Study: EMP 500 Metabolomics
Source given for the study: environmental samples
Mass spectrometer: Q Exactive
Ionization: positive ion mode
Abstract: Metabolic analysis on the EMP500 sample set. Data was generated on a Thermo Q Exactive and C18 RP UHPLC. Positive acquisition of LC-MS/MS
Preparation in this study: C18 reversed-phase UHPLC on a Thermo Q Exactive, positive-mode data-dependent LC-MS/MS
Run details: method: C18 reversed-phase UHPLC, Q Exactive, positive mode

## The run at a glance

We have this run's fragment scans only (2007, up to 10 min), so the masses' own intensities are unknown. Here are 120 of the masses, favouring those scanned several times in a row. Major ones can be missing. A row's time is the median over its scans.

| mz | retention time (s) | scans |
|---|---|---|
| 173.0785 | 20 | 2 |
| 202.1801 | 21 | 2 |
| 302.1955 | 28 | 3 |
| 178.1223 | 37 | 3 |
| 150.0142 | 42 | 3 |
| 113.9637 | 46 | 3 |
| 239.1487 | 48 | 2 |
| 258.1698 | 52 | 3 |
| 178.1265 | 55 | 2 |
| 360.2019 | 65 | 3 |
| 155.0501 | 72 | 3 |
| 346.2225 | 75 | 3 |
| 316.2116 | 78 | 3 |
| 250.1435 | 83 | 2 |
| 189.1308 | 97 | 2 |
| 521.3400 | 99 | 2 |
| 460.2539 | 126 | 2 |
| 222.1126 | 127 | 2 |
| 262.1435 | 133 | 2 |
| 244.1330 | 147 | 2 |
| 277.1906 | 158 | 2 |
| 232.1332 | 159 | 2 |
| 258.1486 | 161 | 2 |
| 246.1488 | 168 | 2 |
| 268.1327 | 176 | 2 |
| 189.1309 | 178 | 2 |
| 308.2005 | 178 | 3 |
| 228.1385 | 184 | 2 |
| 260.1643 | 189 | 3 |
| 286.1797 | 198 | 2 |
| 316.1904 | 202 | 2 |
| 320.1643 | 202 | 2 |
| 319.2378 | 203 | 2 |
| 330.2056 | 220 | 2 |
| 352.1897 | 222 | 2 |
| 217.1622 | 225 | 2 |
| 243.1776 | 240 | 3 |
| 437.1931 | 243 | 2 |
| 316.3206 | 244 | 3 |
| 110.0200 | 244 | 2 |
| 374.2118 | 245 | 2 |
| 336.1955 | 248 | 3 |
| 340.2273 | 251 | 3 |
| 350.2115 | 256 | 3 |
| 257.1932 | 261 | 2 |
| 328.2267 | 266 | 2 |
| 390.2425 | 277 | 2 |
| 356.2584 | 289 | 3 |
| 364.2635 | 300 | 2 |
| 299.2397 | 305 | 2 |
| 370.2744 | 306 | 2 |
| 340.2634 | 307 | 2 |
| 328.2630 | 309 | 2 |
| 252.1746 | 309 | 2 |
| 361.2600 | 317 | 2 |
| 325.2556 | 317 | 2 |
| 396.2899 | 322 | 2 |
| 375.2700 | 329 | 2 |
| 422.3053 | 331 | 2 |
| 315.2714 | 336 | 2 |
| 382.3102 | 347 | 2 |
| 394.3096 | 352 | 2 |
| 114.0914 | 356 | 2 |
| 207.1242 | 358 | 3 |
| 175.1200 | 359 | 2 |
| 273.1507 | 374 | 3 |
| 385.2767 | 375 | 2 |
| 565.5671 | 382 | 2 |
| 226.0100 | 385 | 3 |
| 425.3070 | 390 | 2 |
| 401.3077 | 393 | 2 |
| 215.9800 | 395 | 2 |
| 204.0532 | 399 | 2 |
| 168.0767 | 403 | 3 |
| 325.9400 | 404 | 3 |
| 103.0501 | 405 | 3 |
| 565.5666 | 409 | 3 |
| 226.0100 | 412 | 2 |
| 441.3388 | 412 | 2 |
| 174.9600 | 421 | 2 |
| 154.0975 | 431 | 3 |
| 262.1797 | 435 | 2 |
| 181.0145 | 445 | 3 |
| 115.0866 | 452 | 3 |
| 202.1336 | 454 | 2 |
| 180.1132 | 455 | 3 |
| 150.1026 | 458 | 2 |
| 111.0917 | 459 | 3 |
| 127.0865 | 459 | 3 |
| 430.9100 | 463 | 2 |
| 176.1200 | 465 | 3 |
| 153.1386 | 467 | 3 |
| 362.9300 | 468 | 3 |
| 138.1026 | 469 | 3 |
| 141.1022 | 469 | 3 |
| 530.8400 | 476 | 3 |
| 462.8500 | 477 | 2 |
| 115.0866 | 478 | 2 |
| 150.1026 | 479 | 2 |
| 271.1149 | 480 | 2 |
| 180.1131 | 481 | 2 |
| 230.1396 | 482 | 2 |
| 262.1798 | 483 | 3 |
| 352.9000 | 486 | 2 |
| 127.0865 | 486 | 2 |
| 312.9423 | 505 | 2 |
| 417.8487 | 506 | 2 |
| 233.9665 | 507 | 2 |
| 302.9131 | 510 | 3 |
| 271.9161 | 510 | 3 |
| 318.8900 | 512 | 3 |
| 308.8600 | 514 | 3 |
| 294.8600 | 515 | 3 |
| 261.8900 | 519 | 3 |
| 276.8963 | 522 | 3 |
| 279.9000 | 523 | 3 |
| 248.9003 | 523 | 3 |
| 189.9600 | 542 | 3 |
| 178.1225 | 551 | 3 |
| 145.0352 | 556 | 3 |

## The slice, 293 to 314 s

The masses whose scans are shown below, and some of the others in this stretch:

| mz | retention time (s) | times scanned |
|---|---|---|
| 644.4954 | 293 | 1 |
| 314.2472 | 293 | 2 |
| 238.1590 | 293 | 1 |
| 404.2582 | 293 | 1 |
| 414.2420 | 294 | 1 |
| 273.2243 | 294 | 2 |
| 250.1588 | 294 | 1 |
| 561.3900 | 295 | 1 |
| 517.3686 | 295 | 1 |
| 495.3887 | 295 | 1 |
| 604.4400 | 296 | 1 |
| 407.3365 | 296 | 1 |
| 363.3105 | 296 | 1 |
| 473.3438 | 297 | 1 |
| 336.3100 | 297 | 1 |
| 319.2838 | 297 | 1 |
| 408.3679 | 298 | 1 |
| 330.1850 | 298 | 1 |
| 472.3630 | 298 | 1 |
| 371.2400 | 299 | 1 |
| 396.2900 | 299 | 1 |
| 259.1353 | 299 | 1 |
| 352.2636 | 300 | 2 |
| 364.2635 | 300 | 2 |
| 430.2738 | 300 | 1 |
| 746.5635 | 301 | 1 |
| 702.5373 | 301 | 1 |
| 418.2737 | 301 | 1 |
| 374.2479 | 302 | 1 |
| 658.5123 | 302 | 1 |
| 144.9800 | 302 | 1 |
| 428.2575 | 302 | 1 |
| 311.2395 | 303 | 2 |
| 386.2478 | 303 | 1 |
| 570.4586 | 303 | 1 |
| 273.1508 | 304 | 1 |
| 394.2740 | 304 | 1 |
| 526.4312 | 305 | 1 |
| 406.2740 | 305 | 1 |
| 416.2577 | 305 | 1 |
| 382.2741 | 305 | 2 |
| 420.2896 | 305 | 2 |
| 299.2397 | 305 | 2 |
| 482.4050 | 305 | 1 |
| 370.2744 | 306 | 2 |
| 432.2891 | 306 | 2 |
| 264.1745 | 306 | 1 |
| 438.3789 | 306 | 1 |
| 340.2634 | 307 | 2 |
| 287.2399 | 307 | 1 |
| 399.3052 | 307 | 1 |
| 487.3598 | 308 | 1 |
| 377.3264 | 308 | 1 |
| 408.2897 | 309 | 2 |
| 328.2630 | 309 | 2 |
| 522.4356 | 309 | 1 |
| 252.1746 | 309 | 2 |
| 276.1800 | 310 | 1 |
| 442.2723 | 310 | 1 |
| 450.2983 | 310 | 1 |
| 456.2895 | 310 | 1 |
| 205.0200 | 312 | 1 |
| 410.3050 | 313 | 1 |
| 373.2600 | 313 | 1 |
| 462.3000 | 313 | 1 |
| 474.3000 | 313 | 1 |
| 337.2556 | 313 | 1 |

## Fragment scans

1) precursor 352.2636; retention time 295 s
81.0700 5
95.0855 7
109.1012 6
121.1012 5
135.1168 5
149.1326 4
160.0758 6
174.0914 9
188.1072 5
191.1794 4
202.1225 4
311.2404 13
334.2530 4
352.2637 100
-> Tentative composition C24H34NO+.
Peak formulas, by exact mass: 81.0700 = C6H9+ | 95.0855 = C7H11+ | 109.1012 = C8H13+ | 121.1012 = C9H13+ | 135.1168 = C10H15+ | 149.1326 = C11H17+ | 160.0758 = C10H10NO+ | 174.0914 = C11H12NO+ | 188.1072 = C12H14NO+ | 191.1794 = C14H23+ | 202.1225 = C13H16NO+ | 334.2530 = C24H32N+ loss of H2O | 352.2637 = C24H34NO+ (precursor)

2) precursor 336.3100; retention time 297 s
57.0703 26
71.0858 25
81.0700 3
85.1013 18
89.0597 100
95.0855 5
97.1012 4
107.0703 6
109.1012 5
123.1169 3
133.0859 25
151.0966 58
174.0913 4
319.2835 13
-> Likely Triethylene Glycol Monododecyl Ether, CCCCCCCCCCCCOCCOCCOCCO or a close isomer (C18H38O4, [M+NH4]+). Class: Organooxygen compounds.
Peak formulas, by exact mass: 57.0703 = C4H9+ | 71.0858 = C5H11+ | 85.1013 = C6H13+ | 95.0855 = C7H11+ | 97.1012 = C7H13+ | 107.0703 = C4H11O3+ | 109.1012 = C8H13+ | 151.0966 = C6H15O4+ | 319.2835 = C18H39O4+ loss of NH3

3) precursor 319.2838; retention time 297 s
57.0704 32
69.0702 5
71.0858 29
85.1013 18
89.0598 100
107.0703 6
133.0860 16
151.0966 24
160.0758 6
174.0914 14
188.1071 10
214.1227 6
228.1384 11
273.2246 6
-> Appears at about the same time as scan 2, and the two masses fit one molecule, C18H38O4, as [M+NH4]+ there and [M+H]+ here. Formula C18H38O4, ion [M+H]+. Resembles Triethylene Glycol Monododecyl Ether (CCCCCCCCCCCCOCCOCCOCCO) but not peak for peak; possibly an isomer. Branching and double-bond position are not determined by this spectrum.
Peak formulas, by exact mass: 57.0704 = C4H9+ | 71.0858 = C5H11+ | 85.1013 = C6H13+ | 107.0703 = C4H11O3+ | 151.0966 = C6H15O4+

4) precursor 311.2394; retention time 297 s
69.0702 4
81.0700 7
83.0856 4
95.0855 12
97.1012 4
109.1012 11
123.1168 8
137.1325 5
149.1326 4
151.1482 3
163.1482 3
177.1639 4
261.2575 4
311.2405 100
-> Small ions: 163.1482 C12H19+, 151.1482 C11H19+, 149.1326 C11H17+, 137.1325 C10H17+, 123.1168 C9H15+, 109.1012 C8H13+, 97.1012 C7H13+, 95.0855 C7H11+, 83.0856 C6H11+, 81.0700 C6H9+, 69.0702 C5H9+. Candidate ion formulas, none certain: C19H35OS+, score 0.17.

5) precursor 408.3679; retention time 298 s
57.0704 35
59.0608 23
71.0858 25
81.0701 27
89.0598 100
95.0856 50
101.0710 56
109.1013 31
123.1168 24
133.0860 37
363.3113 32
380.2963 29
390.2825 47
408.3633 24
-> Tentatively 2-[2-[2-(2-tetradecoxyethoxy)ethoxy]ethoxy]ethanol, CCCCCCCCCCCCCCOCCOCCOCCOCCO or a related isomer (C22H46O5, [M+NH4]+). Class: Organooxygen compounds. A better scan would help confirm this.
Structure candidates for C22H46O5 [M+NH4]+, most likely first: 2-[2-[2-(2-tetradecoxyethoxy)ethoxy]ethoxy]ethanol, CCCCCCCCCCCCCCOCCOCCOCCOCCO, p=0.17 | not listed, p=0.83
Peak formulas, by exact mass: 57.0704 = C4H9+ | 71.0858 = C5H11+ | 81.0701 = C6H9+ | 95.0856 = C7H11+ | 109.1013 = C8H13+ | 123.1168 = C9H15+ | 363.3113 = C20H43O5+ loss of C2H7N

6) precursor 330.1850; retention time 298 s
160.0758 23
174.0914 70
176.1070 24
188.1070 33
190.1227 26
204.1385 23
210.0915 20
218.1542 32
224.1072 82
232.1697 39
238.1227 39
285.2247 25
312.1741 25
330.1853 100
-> Tentative composition C23H24NO+.
Peak formulas, by exact mass: 160.0758 = C10H10NO+ | 174.0914 = C11H12NO+ | 176.1070 = C11H14NO+ | 188.1070 = C12H14NO+ | 190.1227 = C12H16NO+ | 204.1385 = C13H18NO+ | 210.0915 = C14H12NO+ | 224.1072 = C15H14NO+ | 238.1227 = C16H16NO+ loss of C7H8 | 312.1741 = C23H22N+ loss of H2O | 330.1853 = C23H24NO+ (precursor)

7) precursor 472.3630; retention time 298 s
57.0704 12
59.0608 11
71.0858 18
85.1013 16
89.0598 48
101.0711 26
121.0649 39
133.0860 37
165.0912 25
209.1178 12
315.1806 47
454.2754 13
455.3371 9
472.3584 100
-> Losses from the precursor: NH3 to 455.3371. Candidate ion formulas, none certain: C26H50NO6+, score 0.86. If C26H50NO6+: fragments: 455.3371 C26H47O6+, 315.1806 C16H27O6+, 209.1178 C12H17O3+, 165.0912 C10H13O2+, 121.0649 C8H9O+, 85.1013 C6H13+, 71.0858 C5H11+, 57.0704 C4H9+.

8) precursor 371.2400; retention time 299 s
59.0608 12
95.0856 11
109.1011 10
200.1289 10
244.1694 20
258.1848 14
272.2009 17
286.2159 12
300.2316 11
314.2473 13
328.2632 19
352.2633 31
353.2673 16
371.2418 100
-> Small ions: 109.1011 C8H13+, 95.0856 C7H11+, 59.0608 C2H7N2+.

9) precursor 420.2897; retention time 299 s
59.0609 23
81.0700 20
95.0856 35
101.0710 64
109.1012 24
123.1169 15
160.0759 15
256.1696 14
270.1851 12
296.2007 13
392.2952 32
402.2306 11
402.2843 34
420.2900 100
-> Losses from the precursor: CO to 392.2952. Small ions: 123.1169 C9H15+, 109.1012 C8H13+, 101.0710 C4H9N2O+, 95.0856 C7H11+, 81.0700 C6H9+, 59.0609 C2H7N2+.

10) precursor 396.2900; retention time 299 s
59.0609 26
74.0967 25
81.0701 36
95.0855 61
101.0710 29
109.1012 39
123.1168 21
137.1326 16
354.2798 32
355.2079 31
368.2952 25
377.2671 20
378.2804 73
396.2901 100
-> Tentative composition C26H38NO2+.
Peak formulas, by exact mass: 74.0967 = C4H12N+ | 81.0701 = C6H9+ | 95.0855 = C7H11+ | 109.1012 = C8H13+ | 123.1168 = C9H15+ | 137.1326 = C10H17+ | 354.2798 = C24H36NO+ loss of C2H2O | 368.2952 = C25H38NO+ loss of CO | 378.2804 = C26H36NO+ loss of H2O | 396.2901 = C26H38NO2+ (precursor)

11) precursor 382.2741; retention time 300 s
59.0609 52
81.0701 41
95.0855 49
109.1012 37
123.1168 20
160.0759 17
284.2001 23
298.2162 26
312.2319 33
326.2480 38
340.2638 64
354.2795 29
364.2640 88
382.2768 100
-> Losses from the precursor: H2O to 364.2640, CO to 354.2795, C2H2O to 340.2638. Small ions: 123.1168 C9H15+, 109.1012 C8H13+, 95.0855 C7H11+, 81.0701 C6H9+, 59.0609 C2H7N2+.

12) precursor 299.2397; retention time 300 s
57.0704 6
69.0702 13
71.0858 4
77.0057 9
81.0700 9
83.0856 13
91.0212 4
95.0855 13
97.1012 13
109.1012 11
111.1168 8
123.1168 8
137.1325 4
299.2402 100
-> Small ions: 137.1325 C10H17+, 123.1168 C9H15+, 111.1168 C8H15+, 109.1012 C8H13+, 97.1012 C7H13+, 95.0855 C7H11+, 83.0856 C6H11+, 81.0700 C6H9+, 71.0858 C5H11+, 69.0702 C5H9+, 57.0704 C4H9+. Candidate ion formulas, none certain: C18H35OS+, score 0.16.

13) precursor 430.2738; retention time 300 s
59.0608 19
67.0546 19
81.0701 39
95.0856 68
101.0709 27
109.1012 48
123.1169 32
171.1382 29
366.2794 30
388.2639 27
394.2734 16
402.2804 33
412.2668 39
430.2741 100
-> Tentative composition C27H37NNaO2+. This ion alone may not settle the call.
Peak formulas, by exact mass: 67.0546 = C5H7+ | 81.0701 = C6H9+ | 95.0856 = C7H11+ | 109.1012 = C8H13+ | 123.1169 = C9H15+ | 171.1382 = C10H19O2+ | 366.2794 = C25H36NO+ loss of C2HNaO | 388.2639 = C27H34NO+ | 430.2741 = C27H37NNaO2+ (precursor)

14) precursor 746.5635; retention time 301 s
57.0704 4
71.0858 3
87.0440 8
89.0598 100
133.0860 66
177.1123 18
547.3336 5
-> Tentative composition C37H80NO13+. Class: Organooxygen compounds.
Structure candidates for C37H76O13 [M+NH4]+, most likely first: CCCCCCCCCCCCCOCCOCCOCCOCCOCCOCCOCCOCCOCCOCCOCCOCCO, p=0.16 | CCCCCCCCCCCC(C)OCCOCCOCCOCCOCCOCCOCCOCCOCCOCCOCCOCCO (in silico), p=0.06 | not listed, p=0.78
Peak formulas, by exact mass: 87.0440 = C4H7O2+ | 89.0598 = C4H9O2+ | 133.0860 = C6H13O3+ | 177.1123 = C8H17O4+ | 547.3336 = C24H51O13+

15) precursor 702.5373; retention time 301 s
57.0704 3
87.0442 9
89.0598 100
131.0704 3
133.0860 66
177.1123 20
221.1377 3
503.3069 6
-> Tentative composition C35H76NO12+.
Structure candidates for C35H72O12 [M+NH4]+, most likely first: CCCCCCCCCCCCCOCCOCCOCCOCCOCCOCCOCCOCCOCCOCCOCCO, p=0.41 | not listed, p=0.59
Peak formulas, by exact mass: 87.0442 = C4H7O2+ | 89.0598 = C4H9O2+ | 133.0860 = C6H13O3+ | 177.1123 = C8H17O4+ | 503.3069 = C22H47O12+

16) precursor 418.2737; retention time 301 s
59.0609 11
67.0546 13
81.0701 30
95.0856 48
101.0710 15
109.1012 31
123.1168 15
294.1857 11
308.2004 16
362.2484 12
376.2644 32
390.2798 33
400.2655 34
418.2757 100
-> Precursor ion composition C28H36NO2+; no structure assigned.
Peak formulas, by exact mass: 67.0546 = C5H7+ | 81.0701 = C6H9+ | 95.0856 = C7H11+ | 109.1012 = C8H13+ | 123.1168 = C9H15+ | 294.1857 = C20H24NO+ | 308.2004 = C21H26NO+ | 362.2484 = C25H32NO+ loss of C3H4O | 376.2644 = C26H34NO+ loss of C2H2O | 390.2798 = C27H36NO+ loss of CO | 400.2655 = C28H34NO+ loss of H2O | 418.2757 = C28H36NO2+ (precursor)

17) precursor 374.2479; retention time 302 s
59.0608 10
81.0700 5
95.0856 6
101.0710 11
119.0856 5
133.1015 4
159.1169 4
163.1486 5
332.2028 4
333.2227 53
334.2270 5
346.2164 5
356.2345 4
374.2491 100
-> Candidate ion formulas, none certain: C26H32NO+, score 0.83. If right, neutral C26H31NO, [M+H]+. If C26H32NO+: fragments: 346.2164 C24H28NO+, 333.2227 C24H29O+, 163.1486 C12H19+, 159.1169 C12H15+, 133.1015 C10H13+, 119.0856 C9H11+, 95.0856 C7H11+, 81.0700 C6H9+.

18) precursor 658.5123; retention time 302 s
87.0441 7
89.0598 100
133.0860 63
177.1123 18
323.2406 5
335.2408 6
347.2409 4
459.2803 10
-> C33H72NO11+; most likely C33H68O11 as [M+NH4]+. No structure assigned. Class: Organooxygen compounds.
Structure candidates for C33H68O11 [M+NH4]+, most likely first: C13-Alcohol-10-ethoxylate, CCCCCCCCCCCCCOCCOCCOCCOCCOCCOCCOCCOCCOCCOCCO, p=0.23 | CCCCCCCCCCCC(C)OCCOCCOCCOCCOCCOCCOCCOCCOCCOCCO, p=0.20 | CC(C)CCCCCCCCCCOCCOCCOCCOCCOCCOCCOCCOCCOCCOCCO, p=0.05 | not listed, p=0.52
Peak formulas, by exact mass: 87.0441 = C4H7O2+ | 89.0598 = C4H9O2+ | 133.0860 = C6H13O3+ | 177.1123 = C8H17O4+ | 459.2803 = C20H43O11+

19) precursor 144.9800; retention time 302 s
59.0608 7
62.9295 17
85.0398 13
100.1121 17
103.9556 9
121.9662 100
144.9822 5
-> Reads as inorganic or metal-containing ion. A better scan would help confirm this.

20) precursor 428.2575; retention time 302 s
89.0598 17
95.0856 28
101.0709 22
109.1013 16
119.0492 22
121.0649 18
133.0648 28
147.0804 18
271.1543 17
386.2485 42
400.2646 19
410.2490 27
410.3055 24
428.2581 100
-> Losses from the precursor: C2H2O to 386.2485. Small ions: 121.0649 C8H9O+, 109.1013 C8H13+, 101.0709 C4H9N2O+, 95.0856 C7H11+, 89.0598 C4H9O2+.

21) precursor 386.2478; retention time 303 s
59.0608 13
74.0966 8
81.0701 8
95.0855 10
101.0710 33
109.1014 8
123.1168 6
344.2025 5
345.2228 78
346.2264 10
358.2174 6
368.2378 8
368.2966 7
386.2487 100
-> Losses from the precursor: H2O to 368.2378. Small ions: 123.1168 C9H15+, 109.1014 C8H13+, 101.0710 C4H9N2O+, 95.0855 C7H11+, 81.0701 C6H9+, 74.0966 C4H12N+, 59.0608 C2H7N2+.

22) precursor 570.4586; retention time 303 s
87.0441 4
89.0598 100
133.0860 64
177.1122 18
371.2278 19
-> C29H64NO9+; most likely C29H60O9 as [M+NH4]+. No structure assigned. Class: Organooxygen compounds.
Structure candidates for C29H60O9 [M+NH4]+, most likely first: CCCCCCCCCCCC(C)OCCOCCOCCOCCOCCOCCOCCOCCO, p=0.26 | CCCCCCCCCCCCCOCCOCCOCCOCCOCCOCCOCCOCCO, p=0.14 | CCCCCCCCCCC(CC)OCCOCCOCCOCCOCCOCCOCCOCCO (in silico), p=0.04 | CCCCCCC(CCCCCC)OCCOCCOCCOCCOCCOCCOCCOCCO (in silico), p=0.03 | not listed, p=0.53
Peak formulas, by exact mass: 87.0441 = C4H7O2+ | 89.0598 = C4H9O2+ | 133.0860 = C6H13O3+ | 177.1122 = C8H17O4+ | 371.2278 = C16H35O9+

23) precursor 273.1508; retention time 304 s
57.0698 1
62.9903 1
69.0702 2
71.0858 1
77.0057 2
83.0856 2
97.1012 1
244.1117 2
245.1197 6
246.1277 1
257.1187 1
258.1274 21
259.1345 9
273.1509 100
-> Tentative composition C15H18FN4+. A better scan would help confirm this.
Peak formulas, by exact mass: 57.0698 = C4H9+ | 69.0702 = C5H9+ | 71.0858 = C5H11+ | 83.0856 = C6H11+ | 97.1012 = C7H13+ | 244.1117 = C13H13FN4+• | 245.1197 = C13H14FN4+ loss of C2H4 | 258.1274 = C14H15FN4+• | 259.1345 = C14H16FN4+ loss of CH2 | 273.1509 = C15H18FN4+ (precursor)

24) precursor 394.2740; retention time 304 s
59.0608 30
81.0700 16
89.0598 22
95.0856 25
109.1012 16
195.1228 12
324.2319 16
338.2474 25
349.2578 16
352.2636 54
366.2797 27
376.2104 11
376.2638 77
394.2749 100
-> Tentative composition C26H36NO2+.
Peak formulas, by exact mass: 81.0700 = C6H9+ | 95.0856 = C7H11+ | 109.1012 = C8H13+ | 324.2319 = C22H30NO+ loss of C4H6O | 338.2474 = C23H32NO+ loss of C3H4O | 352.2636 = C24H34NO+ loss of C2H2O | 366.2797 = C25H36NO+ loss of CO | 376.2638 = C26H34NO+ loss of H2O | 394.2749 = C26H36NO2+ (precursor)

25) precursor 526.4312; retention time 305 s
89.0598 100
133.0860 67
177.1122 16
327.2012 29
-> C27H60NO8+; most likely C27H56O8 as [M+NH4]+. No structure assigned. Class: Organooxygen compounds.
Structure candidates for C27H56O8 [M+NH4]+, most likely first: CCCCCCCCCCCCCOCCOCCOCCOCCOCCOCCOCCO, p=0.19 | CCCCCCCCCCCC(C)OCCOCCOCCOCCOCCOCCOCCO (in silico), p=0.10 | not listed, p=0.71
Peak formulas, by exact mass: 327.2012 = C14H31O8+

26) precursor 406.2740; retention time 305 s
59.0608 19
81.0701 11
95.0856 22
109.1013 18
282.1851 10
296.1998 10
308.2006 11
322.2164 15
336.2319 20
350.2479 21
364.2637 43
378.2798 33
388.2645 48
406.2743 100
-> Tentative composition C27H36NO2+.
Peak formulas, by exact mass: 81.0701 = C6H9+ | 95.0856 = C7H11+ | 109.1013 = C8H13+ | 282.1851 = C19H24NO+ | 296.1998 = C20H26NO+ | 308.2006 = C21H26NO+ loss of C6H10O | 322.2164 = C22H28NO+ loss of C5H8O | 336.2319 = C23H30NO+ loss of C4H6O | 350.2479 = C24H32NO+ loss of C3H4O | 364.2637 = C25H34NO+ loss of C2H2O | 378.2798 = C26H36NO+ loss of CO | 388.2645 = C27H34NO+ loss of H2O | 406.2743 = C27H36NO2+ (precursor)

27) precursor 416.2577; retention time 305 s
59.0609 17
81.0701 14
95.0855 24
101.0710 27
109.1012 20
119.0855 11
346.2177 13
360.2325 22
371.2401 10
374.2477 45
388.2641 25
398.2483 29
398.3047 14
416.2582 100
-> Tentative composition C26H35NNaO2+. This ion alone may not settle the call.
Peak formulas, by exact mass: 81.0701 = C6H9+ | 95.0855 = C7H11+ | 109.1012 = C8H13+ | 119.0855 = C9H11+ | 346.2177 = C24H28NO+ | 360.2325 = C25H30NO+ | 374.2477 = C26H32NO+ | 416.2582 = C26H35NNaO2+ (precursor)

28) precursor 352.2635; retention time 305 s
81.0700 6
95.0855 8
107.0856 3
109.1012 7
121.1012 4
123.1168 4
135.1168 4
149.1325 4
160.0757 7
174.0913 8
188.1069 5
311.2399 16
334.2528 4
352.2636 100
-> Tentative composition C24H34NO+.
Peak formulas, by exact mass: 81.0700 = C6H9+ | 95.0855 = C7H11+ | 107.0856 = C8H11+ | 109.1012 = C8H13+ | 121.1012 = C9H13+ | 123.1168 = C9H15+ | 135.1168 = C10H15+ | 149.1325 = C11H17+ | 160.0757 = C10H10NO+ | 174.0913 = C11H12NO+ | 188.1069 = C12H14NO+ | 334.2528 = C24H32N+ loss of H2O | 352.2636 = C24H34NO+ (precursor)

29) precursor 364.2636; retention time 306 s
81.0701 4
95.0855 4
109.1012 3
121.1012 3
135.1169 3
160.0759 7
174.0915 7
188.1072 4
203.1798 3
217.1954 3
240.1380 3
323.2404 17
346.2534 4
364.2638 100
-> Tentative composition C25H34NO+. This ion alone may not settle the call.
Peak formulas, by exact mass: 81.0701 = C6H9+ | 95.0855 = C7H11+ | 109.1012 = C8H13+ | 121.1012 = C9H13+ | 135.1169 = C10H15+ | 160.0759 = C10H10NO+ | 174.0915 = C11H12NO+ | 188.1072 = C12H14NO+ | 203.1798 = C15H23+ | 217.1954 = C16H25+ | 240.1380 = C16H18NO+ | 346.2534 = C25H32N+ loss of H2O | 364.2638 = C25H34NO+ (precursor)

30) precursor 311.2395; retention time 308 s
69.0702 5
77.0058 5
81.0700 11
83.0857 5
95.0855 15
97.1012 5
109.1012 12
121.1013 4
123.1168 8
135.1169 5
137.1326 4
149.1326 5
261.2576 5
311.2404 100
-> Small ions: 149.1326 C11H17+, 137.1326 C10H17+, 135.1169 C10H15+, 123.1168 C9H15+, 121.1013 C9H13+, 109.1012 C8H13+, 97.1012 C7H13+, 95.0855 C7H11+, 83.0857 C6H11+, 81.0700 C6H9+, 69.0702 C5H9+. Candidate ion formulas, none certain: C19H35OS+, score 0.17.

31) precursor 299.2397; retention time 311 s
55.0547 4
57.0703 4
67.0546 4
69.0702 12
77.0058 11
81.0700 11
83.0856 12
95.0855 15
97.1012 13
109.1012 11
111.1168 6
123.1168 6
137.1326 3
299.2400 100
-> Small ions: 137.1326 C10H17+, 123.1168 C9H15+, 111.1168 C8H15+, 109.1012 C8H13+, 97.1012 C7H13+, 95.0855 C7H11+, 83.0856 C6H11+, 81.0700 C6H9+, 69.0702 C5H9+, 67.0546 C5H7+, 57.0703 C4H9+, 55.0547 C4H7+. Candidate ion formulas, none certain: C18H35OS+, score 0.12.

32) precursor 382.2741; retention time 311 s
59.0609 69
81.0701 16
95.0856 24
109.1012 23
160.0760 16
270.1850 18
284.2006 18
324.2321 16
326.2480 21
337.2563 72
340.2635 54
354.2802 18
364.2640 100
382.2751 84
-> C25H36NO2+; most likely C25H35NO2 as [M+H]+. No structure assigned.
Peak formulas, by exact mass: 81.0701 = C6H9+ | 95.0856 = C7H11+ | 109.1012 = C8H13+ | 160.0760 = C10H10NO+ | 270.1850 = C18H24NO+ | 284.2006 = C19H26NO+ loss of C6H10O | 324.2321 = C22H30NO+ loss of C3H6O | 326.2480 = C22H32NO+ loss of C3H4O | 340.2635 = C23H34NO+ loss of C2H2O | 354.2802 = C24H36NO+ loss of CO | 364.2640 = C25H34NO+ loss of H2O | 382.2751 = C25H36NO2+ (precursor)

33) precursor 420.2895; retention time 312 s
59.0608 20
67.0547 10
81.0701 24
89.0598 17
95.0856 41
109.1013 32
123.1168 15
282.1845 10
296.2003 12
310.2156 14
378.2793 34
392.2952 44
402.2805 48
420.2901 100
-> Tentative composition C28H38NO2+.
Peak formulas, by exact mass: 67.0547 = C5H7+ | 81.0701 = C6H9+ | 95.0856 = C7H11+ | 109.1013 = C8H13+ | 123.1168 = C9H15+ | 282.1845 = C19H24NO+ | 296.2003 = C20H26NO+ | 310.2156 = C21H28NO+ | 378.2793 = C26H36NO+ loss of C2H2O | 392.2952 = C27H38NO+ loss of CO | 402.2805 = C28H36NO+ loss of H2O | 420.2901 = C28H38NO2+ (precursor)

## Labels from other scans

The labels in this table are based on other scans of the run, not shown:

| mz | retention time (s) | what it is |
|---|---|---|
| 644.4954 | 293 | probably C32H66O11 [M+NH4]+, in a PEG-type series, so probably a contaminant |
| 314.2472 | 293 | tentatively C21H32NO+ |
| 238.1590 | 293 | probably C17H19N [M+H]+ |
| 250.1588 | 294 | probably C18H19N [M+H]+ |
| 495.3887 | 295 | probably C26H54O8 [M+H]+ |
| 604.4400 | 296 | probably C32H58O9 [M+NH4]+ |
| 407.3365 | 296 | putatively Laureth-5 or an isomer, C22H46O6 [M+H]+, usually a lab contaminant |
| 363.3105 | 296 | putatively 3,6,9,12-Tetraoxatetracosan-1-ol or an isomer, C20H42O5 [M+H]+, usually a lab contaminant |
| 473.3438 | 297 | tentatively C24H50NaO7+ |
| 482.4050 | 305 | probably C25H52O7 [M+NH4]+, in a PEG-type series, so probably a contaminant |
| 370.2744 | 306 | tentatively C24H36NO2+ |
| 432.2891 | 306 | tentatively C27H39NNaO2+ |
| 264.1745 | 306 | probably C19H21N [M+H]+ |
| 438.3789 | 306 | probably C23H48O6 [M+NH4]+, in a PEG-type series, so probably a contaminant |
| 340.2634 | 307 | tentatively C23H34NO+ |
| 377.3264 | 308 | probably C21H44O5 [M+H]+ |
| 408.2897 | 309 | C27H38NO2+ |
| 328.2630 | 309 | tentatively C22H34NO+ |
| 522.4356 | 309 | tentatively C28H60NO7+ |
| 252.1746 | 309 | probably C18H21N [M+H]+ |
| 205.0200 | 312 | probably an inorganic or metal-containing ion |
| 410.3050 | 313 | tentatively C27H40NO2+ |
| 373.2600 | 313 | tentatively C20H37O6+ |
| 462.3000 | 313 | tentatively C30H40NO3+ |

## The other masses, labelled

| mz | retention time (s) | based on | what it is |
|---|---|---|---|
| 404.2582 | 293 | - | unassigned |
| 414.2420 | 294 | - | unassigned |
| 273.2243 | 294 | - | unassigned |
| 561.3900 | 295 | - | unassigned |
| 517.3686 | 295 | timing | probably [M+Na]+ of the molecule that gives 495.3887 (C26H54O8) |
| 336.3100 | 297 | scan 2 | likely Triethylene Glycol Monododecyl Ether or an isomer, C18H38O4 [M+NH4]+, usually a lab contaminant |
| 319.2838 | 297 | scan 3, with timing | probably [M+H]+ of the molecule that gives 336.3100 (likely Triethylene Glycol Monododecyl Ether or an isomer), usually a lab contaminant |
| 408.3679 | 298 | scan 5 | tentatively 2-[2-[2-(2-tetradecoxyethoxy)ethoxy]ethoxy]ethanol or an isomer, C22H46O5 [M+NH4]+, usually a lab contaminant |
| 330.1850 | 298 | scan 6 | tentatively C23H24NO+ |
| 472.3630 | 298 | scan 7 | unassigned |
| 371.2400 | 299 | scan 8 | unassigned |
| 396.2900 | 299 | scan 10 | tentatively C26H38NO2+ |
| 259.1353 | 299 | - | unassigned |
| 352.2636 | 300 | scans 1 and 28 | tentatively C24H34NO+ |
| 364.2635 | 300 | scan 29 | tentatively C25H34NO+ |
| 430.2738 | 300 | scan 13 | tentatively C27H37NNaO2+ |
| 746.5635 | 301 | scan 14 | tentatively C37H80NO13+ |
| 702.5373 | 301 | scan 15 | tentatively C35H76NO12+ |
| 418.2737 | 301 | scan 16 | C28H36NO2+ |
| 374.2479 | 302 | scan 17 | unassigned |
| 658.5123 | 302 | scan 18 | probably C33H68O11 [M+NH4]+ |
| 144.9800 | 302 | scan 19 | probably an inorganic or metal-containing ion |
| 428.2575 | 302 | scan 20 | unassigned |
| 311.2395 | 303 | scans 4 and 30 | unassigned |
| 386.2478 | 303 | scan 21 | unassigned |
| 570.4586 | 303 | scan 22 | probably C29H60O9 [M+NH4]+, in a PEG-type series, so probably a contaminant |
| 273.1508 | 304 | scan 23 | tentatively C15H18FN4+ |
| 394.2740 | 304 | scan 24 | tentatively C26H36NO2+ |
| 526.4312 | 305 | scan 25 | probably C27H56O8 [M+NH4]+, in a PEG-type series, so probably a contaminant |
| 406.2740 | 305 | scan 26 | tentatively C27H36NO2+ |
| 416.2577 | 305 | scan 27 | tentatively C26H35NNaO2+ |
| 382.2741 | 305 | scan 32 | probably C25H35NO2 [M+H]+ |
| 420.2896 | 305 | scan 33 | tentatively C28H38NO2+ |
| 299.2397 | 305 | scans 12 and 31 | unassigned |
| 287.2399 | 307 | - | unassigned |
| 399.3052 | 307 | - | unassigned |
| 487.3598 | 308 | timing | probably [M+Na]+ of the molecule that gives 482.4050 (C25H52O7), in a PEG-type series, so probably a contaminant |
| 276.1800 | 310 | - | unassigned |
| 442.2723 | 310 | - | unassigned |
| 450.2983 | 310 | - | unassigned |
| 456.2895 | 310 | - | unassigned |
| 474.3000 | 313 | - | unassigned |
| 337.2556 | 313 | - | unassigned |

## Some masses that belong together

- At 295 s, 2 masses probably come from one molecule, C26H54O8: 495.3887 [M+H]+ and 517.3686 [M+Na]+.
- At 297 s, 2 masses probably come from one molecule, likely Triethylene Glycol Monododecyl Ether or an isomer (C18H38O4), usually a lab contaminant: 336.3100 [M+NH4]+ and 319.2838 [M+H]+.
- At 305 s, 2 masses probably come from one molecule, C25H52O7, in a PEG-type series, so probably a contaminant: 482.4050 [M+NH4]+ and 487.3598 [M+Na]+.